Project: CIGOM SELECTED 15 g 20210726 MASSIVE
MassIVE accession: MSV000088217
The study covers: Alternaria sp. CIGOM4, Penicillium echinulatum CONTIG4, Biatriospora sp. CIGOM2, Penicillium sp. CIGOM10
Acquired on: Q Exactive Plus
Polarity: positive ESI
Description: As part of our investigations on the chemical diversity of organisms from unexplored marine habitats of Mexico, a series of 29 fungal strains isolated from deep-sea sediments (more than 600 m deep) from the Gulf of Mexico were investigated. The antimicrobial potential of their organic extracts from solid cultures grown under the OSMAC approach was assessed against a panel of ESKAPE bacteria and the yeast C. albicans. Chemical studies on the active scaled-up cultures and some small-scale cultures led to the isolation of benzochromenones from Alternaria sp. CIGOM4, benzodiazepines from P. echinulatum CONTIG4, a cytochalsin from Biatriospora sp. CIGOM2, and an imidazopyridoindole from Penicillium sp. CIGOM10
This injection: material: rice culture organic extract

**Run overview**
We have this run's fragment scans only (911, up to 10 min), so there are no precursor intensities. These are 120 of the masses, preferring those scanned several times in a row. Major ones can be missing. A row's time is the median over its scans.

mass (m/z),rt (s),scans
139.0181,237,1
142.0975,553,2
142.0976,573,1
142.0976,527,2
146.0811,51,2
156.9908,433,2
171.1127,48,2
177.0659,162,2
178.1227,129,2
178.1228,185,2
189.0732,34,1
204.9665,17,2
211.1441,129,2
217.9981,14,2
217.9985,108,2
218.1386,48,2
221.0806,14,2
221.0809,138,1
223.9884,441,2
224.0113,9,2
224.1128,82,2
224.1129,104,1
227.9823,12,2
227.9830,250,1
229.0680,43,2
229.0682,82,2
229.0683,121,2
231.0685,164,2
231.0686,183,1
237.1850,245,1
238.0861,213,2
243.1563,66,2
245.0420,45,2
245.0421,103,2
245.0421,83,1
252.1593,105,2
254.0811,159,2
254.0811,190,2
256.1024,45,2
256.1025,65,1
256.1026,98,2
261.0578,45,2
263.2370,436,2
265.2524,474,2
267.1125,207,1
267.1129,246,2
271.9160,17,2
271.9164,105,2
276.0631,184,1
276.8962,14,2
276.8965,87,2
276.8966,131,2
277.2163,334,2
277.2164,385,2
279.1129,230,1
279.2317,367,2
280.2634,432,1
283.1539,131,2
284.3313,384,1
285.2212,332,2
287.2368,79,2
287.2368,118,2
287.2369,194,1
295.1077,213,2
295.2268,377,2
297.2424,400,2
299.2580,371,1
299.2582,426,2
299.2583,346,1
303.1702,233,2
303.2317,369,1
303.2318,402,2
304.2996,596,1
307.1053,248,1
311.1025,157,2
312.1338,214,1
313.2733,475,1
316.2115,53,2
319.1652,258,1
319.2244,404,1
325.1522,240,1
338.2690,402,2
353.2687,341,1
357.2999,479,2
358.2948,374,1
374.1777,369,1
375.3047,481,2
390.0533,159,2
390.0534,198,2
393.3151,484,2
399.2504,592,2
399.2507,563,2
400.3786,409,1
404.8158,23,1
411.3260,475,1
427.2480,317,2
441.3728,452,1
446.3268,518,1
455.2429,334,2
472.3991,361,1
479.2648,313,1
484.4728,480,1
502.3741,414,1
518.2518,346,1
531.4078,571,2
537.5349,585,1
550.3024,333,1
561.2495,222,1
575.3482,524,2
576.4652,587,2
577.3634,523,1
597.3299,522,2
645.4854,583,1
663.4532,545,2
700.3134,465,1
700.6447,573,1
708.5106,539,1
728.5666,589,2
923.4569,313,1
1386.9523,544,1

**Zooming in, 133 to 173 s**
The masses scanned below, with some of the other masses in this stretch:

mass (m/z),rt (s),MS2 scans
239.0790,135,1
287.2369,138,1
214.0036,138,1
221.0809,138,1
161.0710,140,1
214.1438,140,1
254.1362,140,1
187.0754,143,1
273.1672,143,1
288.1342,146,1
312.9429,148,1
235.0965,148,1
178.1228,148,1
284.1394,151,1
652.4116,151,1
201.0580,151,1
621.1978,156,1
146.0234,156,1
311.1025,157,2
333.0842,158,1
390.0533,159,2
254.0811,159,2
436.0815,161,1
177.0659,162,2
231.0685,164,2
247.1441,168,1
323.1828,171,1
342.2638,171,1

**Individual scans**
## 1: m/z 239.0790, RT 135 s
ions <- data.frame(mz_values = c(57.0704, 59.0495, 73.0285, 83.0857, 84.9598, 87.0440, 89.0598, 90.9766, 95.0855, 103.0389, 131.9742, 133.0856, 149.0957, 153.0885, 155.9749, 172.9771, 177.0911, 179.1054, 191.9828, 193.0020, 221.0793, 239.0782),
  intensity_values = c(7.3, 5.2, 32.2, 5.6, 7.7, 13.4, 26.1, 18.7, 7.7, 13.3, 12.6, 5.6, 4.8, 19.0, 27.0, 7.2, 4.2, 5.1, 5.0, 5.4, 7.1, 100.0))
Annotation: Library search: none. No formula scored well. Small ions: 103.0389 C4H7O3+, 89.0598 C4H9O2+, 87.0440 C4H7O2+, 73.0285 C3H5O2+, 57.0704 C4H9+. Commonly read as 89.0598 (polyethylene glycol unit), though other structures fit.

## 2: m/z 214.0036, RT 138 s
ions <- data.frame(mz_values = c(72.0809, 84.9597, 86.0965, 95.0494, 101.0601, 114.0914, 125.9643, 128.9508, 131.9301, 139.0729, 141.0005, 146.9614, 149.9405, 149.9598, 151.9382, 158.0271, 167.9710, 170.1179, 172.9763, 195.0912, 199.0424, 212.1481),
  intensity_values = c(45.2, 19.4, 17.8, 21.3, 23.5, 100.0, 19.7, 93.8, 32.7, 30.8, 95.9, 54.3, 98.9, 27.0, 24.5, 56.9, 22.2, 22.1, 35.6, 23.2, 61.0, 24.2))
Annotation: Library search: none. No formula scored well.

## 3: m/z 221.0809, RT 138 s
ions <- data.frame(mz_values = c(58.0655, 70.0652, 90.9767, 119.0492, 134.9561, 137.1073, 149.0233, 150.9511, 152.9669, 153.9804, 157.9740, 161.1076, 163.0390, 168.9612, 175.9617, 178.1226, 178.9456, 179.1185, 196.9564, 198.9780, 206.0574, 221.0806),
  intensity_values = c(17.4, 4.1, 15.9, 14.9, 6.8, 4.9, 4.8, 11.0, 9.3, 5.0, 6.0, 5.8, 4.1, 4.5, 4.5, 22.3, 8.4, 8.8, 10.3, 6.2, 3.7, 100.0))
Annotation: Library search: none. No formula scored well. Small ions: 70.0652 C4H8N+, 58.0655 C3H8N+. Commonly read as 70.0652 (proline immonium), though other structures fit.

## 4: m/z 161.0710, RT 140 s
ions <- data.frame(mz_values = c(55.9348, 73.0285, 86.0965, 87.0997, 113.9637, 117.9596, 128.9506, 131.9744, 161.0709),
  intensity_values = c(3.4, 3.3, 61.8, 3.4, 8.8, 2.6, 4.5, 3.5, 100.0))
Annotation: Tentative composition C9H9N2O+. The call may need more than this one scan.

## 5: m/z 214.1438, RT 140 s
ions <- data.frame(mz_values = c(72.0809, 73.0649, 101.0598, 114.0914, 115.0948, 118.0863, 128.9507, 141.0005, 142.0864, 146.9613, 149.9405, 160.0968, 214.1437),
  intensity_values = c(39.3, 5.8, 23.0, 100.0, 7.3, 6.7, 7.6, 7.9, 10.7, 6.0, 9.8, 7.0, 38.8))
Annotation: Assigned ions: 160.0968 C7H14NO3+, 142.0864 C7H12NO2+, 118.0863 C5H12NO2+, 114.0914 C6H12NO+, 101.0598 C5H9O2+, 72.0809 C4H10N+. Composition C11H20NO3+; not identified further.

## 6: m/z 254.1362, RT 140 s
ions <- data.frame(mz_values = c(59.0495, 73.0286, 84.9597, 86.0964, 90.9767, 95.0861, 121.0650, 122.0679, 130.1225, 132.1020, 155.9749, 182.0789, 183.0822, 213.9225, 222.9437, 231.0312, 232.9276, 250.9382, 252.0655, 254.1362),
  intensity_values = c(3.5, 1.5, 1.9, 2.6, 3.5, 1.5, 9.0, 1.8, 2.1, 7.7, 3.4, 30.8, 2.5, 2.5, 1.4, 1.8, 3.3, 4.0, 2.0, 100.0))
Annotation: Peaks explained: 182.0789 C7H13NNaO3+, 121.0650 C8H9O+. Tentative composition C11H21NNaO4+.

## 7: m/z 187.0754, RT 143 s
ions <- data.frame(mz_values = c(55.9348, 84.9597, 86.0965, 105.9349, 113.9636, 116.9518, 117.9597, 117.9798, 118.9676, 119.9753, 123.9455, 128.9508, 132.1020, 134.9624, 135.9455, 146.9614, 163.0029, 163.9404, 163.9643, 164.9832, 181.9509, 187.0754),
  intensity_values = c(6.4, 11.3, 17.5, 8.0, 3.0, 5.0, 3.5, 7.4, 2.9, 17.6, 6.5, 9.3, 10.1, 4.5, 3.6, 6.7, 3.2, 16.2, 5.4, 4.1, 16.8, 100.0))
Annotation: Likely inorganic or metal-containing ion.

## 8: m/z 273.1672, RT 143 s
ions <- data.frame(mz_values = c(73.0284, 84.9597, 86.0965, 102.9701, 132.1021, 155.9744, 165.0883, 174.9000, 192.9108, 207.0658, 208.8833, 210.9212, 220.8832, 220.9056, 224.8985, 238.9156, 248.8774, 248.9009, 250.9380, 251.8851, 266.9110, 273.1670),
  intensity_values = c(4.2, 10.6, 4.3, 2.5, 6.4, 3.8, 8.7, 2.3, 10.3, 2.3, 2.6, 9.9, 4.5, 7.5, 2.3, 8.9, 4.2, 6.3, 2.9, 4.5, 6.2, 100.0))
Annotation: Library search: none. No formula scored well. Small ions: 86.0965 C5H12N+, 73.0284 C3H5O2+. Commonly read as 86.0965 (leucine or isoleucine immonium), though other structures fit.

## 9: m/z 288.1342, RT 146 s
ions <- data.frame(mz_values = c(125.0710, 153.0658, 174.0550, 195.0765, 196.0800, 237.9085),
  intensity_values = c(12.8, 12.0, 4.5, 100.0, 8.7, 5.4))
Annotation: Peaks explained: 195.0765 C9H11N2O3+, 174.0550 C10H8NO2+, 153.0658 C7H9N2O2+, 125.0710 C6H9N2O+. Composition C15H18N3O3+; not identified further.

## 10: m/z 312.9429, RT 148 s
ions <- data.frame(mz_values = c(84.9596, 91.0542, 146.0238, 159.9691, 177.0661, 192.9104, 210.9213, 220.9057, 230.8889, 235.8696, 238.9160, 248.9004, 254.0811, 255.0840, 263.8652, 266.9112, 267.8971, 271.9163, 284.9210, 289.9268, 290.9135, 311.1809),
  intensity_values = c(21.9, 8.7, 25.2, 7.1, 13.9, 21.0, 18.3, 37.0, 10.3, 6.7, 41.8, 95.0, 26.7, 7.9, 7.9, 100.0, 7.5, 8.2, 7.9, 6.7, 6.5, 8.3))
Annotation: Likely inorganic or metal-containing ion.

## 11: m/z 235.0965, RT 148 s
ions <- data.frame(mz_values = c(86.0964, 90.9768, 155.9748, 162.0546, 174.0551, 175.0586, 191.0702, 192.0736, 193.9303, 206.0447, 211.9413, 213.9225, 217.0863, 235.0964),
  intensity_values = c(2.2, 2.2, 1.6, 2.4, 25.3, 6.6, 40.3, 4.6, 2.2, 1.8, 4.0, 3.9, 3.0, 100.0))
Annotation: Fragment formulas: 217.0863 C13H13O3+, 191.0702 C11H11O3+. Composition C13H15O4+; not identified further.

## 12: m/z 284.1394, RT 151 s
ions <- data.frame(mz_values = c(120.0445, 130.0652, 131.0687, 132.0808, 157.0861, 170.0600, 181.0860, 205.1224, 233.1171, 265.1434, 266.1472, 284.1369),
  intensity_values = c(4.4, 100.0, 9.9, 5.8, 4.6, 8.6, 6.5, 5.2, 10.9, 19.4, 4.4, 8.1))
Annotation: Diagnostic: 130.0652 indolylmethyl (quinolinium). Tentative: cyclo(L-Trp-L-Pro) (C16H17N3O2, [M+H]+), O=C1NC(Cc2c[nH]c3ccccc23)C(=O)N2CCCC12, or a close isomer.

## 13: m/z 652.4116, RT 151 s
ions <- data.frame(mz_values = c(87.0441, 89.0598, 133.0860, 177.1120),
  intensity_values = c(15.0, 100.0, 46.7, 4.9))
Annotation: Assigned product ions: 177.1120 C8H17O4+, 133.0860 C6H13O3+, 89.0598 C4H9O2+, 87.0441 C4H7O2+. C28H58O15, [M+NH4]+: HO-PEG14-OH or an isomer (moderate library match). C(COCCOCCOCCOCCOCCOCCO)OCCOCCOCCOCCOCCOCCOCCO

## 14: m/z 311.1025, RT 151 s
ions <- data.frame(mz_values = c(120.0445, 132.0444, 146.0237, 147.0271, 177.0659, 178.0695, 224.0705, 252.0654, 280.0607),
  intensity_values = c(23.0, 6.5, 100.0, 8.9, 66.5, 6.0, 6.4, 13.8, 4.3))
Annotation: Peaks explained: 280.0607 C16H10NO4+, 252.0654 C15H10NO3+, 224.0705 C14H10NO2+, 177.0659 C9H9N2O2+, 132.0444 C8H6NO+, 120.0445 C7H6NO+. [M+H]+, C17H14N2O4, CN1C(=O)c2ccccc2NC(=O)C12OC2c1cccc(O)c1, Cyclopenol [level 2] No standard was run, so an isomer is possible. Belongs to Organoheterocyclic compounds > Benzodiazepines.

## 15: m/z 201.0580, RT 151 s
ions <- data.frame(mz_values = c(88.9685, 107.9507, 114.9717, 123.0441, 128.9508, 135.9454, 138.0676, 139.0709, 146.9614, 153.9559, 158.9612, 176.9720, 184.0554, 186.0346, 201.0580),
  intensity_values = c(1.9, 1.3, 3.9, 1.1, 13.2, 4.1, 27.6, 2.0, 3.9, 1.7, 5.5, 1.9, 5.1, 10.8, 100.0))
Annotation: Fragments: 123.0441 C7H7O2+, 88.9685 C2HO2S+. C9H13O3S+; most likely C9H12O3S as [M+H]+. No structure assigned.
Candidates for C9H12O3S [M+H]+, with the chance of each:
- 1,2-dimethoxy-4-methylsulfinylbenzene, COc1ccc(S(C)=O)cc1OC (0.28)
- something else (0.72)

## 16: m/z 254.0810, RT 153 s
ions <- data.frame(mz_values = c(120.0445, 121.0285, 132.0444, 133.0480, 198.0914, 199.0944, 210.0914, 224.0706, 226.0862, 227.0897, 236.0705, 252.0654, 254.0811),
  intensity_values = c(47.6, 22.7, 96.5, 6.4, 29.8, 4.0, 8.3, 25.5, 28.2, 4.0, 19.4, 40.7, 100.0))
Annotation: Assigned ions: 226.0862 C14H12NO2+, 198.0914 C13H12NO+, 132.0444 C8H6NO+, 120.0445 C7H6NO+. C15H12NO3+; most likely C15H11NO3 as [M+H]+. No structure assigned.
Candidates for C15H11NO3 [M+H]+, with the chance of each:
- 3-hydroxy-2-(4-hydroxyphenyl)-1H-quinolin-4-one, O=c1c(O)c(-c2ccc(O)cc2)[nH]c2ccccc12 (0.12)
- something else (0.88)

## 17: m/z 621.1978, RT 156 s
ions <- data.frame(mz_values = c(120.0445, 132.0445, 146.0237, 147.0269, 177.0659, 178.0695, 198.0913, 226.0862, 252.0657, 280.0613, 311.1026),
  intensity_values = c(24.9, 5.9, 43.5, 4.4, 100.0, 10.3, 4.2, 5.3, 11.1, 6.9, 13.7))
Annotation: Appears at about the same time as scan 14, and together they fit one molecule, C17H14N2O4, as [M+H]+ there and [2M+H]+ here. The ion is then C34H29N4O8+.

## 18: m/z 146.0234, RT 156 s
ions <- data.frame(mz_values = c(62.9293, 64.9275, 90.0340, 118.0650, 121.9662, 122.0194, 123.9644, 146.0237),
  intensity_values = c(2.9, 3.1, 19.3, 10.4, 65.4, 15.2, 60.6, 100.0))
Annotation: Composition C8H4NO2+; not identified further. Possibly formed in the source. Some main peaks are unassigned, so the spectrum may be mixed.

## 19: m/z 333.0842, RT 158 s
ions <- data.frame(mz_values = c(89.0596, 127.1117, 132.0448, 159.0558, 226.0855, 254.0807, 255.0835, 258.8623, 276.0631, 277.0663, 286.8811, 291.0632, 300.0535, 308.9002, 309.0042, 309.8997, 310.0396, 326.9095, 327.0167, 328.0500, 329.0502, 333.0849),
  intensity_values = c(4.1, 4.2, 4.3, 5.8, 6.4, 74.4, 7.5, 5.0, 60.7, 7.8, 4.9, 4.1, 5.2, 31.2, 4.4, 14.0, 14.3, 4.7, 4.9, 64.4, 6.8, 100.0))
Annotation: Comes out with scan 14, and the two masses fit one molecule, C17H14N2O4, as [M+H]+ there and [M+Na]+ here. So this ion is probably C17H14N2NaO4+.

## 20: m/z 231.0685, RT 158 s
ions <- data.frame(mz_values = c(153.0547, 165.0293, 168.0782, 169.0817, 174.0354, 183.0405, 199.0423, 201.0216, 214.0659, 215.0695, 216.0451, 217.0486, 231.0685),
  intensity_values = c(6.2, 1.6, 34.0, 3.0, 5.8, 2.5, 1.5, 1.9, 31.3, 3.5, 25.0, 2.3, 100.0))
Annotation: Peaks explained: 201.0216 C8H9O4S+, 199.0423 C9H11O3S+, 153.0547 C8H9O3+. C10H15O4S+; most likely C10H14O4S as [M+H]+. No structure assigned.
Candidates for C10H14O4S [M+H]+, with the chance of each:
- 1,2,3-trimethoxy-5-methylsulfinylbenzene, COc1cc(S(C)=O)cc(OC)c1OC (0.14)
- COc1cc(OC)c([S+](C)[O-])cc1OC (in silico) (0.09)
- COc1cc([S+](C)[O-])c(C)c(O)c1OC (in silico) (0.03)
- something else (0.74)

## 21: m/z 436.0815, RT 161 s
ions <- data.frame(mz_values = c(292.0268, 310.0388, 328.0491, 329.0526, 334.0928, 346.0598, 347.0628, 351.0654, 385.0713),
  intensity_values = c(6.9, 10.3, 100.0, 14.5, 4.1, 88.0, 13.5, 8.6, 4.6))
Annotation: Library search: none. Formula candidates: C18H18N3O8S+ 0.42.

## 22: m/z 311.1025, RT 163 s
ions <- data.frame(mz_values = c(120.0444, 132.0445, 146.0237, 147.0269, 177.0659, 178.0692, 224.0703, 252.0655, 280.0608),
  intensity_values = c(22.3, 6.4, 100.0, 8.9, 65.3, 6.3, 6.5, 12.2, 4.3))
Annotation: Fragment formulas: 252.0655 C15H10NO3+, 224.0703 C14H10NO2+, 177.0659 C9H9N2O2+, 120.0444 C7H6NO+. [M+H]+ of Cyclopenol (C17H14N2O4); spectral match. CN1C(=O)c2ccccc2NC(=O)C12OC2c1cccc(O)c1 Regioisomers cannot be ruled out by MS2. Compound class: Benzodiazepines.

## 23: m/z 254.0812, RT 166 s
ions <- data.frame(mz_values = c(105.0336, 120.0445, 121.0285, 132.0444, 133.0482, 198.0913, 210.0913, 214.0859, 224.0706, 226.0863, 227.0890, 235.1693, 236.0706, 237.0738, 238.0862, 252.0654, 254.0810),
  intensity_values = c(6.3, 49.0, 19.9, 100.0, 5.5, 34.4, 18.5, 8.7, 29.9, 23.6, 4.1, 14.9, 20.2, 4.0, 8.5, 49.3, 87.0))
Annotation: Assigned product ions: 132.0444 C8H6NO+, 120.0445 C7H6NO+. Composition C15H12NO3+; not identified further.

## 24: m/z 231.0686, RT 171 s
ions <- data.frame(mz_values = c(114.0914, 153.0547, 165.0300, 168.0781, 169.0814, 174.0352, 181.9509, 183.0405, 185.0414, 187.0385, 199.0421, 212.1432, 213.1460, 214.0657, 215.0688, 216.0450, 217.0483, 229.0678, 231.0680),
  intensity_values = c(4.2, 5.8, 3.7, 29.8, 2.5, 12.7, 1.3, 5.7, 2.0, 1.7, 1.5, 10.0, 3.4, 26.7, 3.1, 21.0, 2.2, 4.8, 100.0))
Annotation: Tentative composition C10H15O4S+. The call may need more than this one scan.
Candidates for C10H14O4S [M+H]+, with the chance of each:
- 1,2,3-trimethoxy-5-methylsulfinylbenzene, COc1cc(S(C)=O)cc(OC)c1OC (0.10)
- COc1cc(OC)c([S+](C)[O-])cc1OC (in silico) (0.06)
- something else (0.84)

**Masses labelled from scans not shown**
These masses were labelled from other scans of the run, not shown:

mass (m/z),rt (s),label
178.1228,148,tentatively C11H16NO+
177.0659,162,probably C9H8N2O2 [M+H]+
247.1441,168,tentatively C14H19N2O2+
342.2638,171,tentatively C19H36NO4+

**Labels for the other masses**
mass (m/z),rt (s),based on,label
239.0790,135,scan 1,unknown
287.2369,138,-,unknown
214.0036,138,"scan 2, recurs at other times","unknown (perhaps background, or a peak's tail)"
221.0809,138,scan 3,unknown
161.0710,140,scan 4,tentatively C9H9N2O+
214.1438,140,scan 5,C11H20NO3+
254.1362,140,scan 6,tentatively C11H21NNaO4+
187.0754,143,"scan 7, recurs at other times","probably an inorganic or metal-containing ion (perhaps background, or a peak's tail)"
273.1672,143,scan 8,unknown
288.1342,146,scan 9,C15H18N3O3+
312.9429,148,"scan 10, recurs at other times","probably an inorganic or metal-containing ion (perhaps background, or a peak's tail)"
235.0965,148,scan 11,C13H15O4+
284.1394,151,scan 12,"tentatively cyclo(L-Trp-L-Pro) or an isomer, C16H17N3O2 [M+H]+"
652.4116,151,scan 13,"tentatively HO-PEG14-OH or an isomer, C28H58O15 [M+NH4]+, usually a lab contaminant"
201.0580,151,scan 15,probably C9H12O3S [M+H]+
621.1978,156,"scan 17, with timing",probably [2M+H]+ of the molecule that gives 311.1025 (putatively Cyclopenol)
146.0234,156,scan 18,probably C8H4NO2+ (the spectrum may be mixed)
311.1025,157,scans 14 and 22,"putatively Cyclopenol, C17H14N2O4 [M+H]+"
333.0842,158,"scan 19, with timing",probably [M+Na]+ of the molecule that gives 311.1025 (putatively Cyclopenol)
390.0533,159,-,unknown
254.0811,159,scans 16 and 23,probably C15H11NO3 [M+H]+
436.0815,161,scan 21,unknown
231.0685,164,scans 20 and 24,probably C10H14O4S [M+H]+
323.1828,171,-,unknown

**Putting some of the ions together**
- At 157 s, 3 masses probably come from one molecule, putatively Cyclopenol (C17H14N2O4): 311.1025 [M+H]+, 333.0842 [M+Na]+ and 621.1978 [2M+H]+.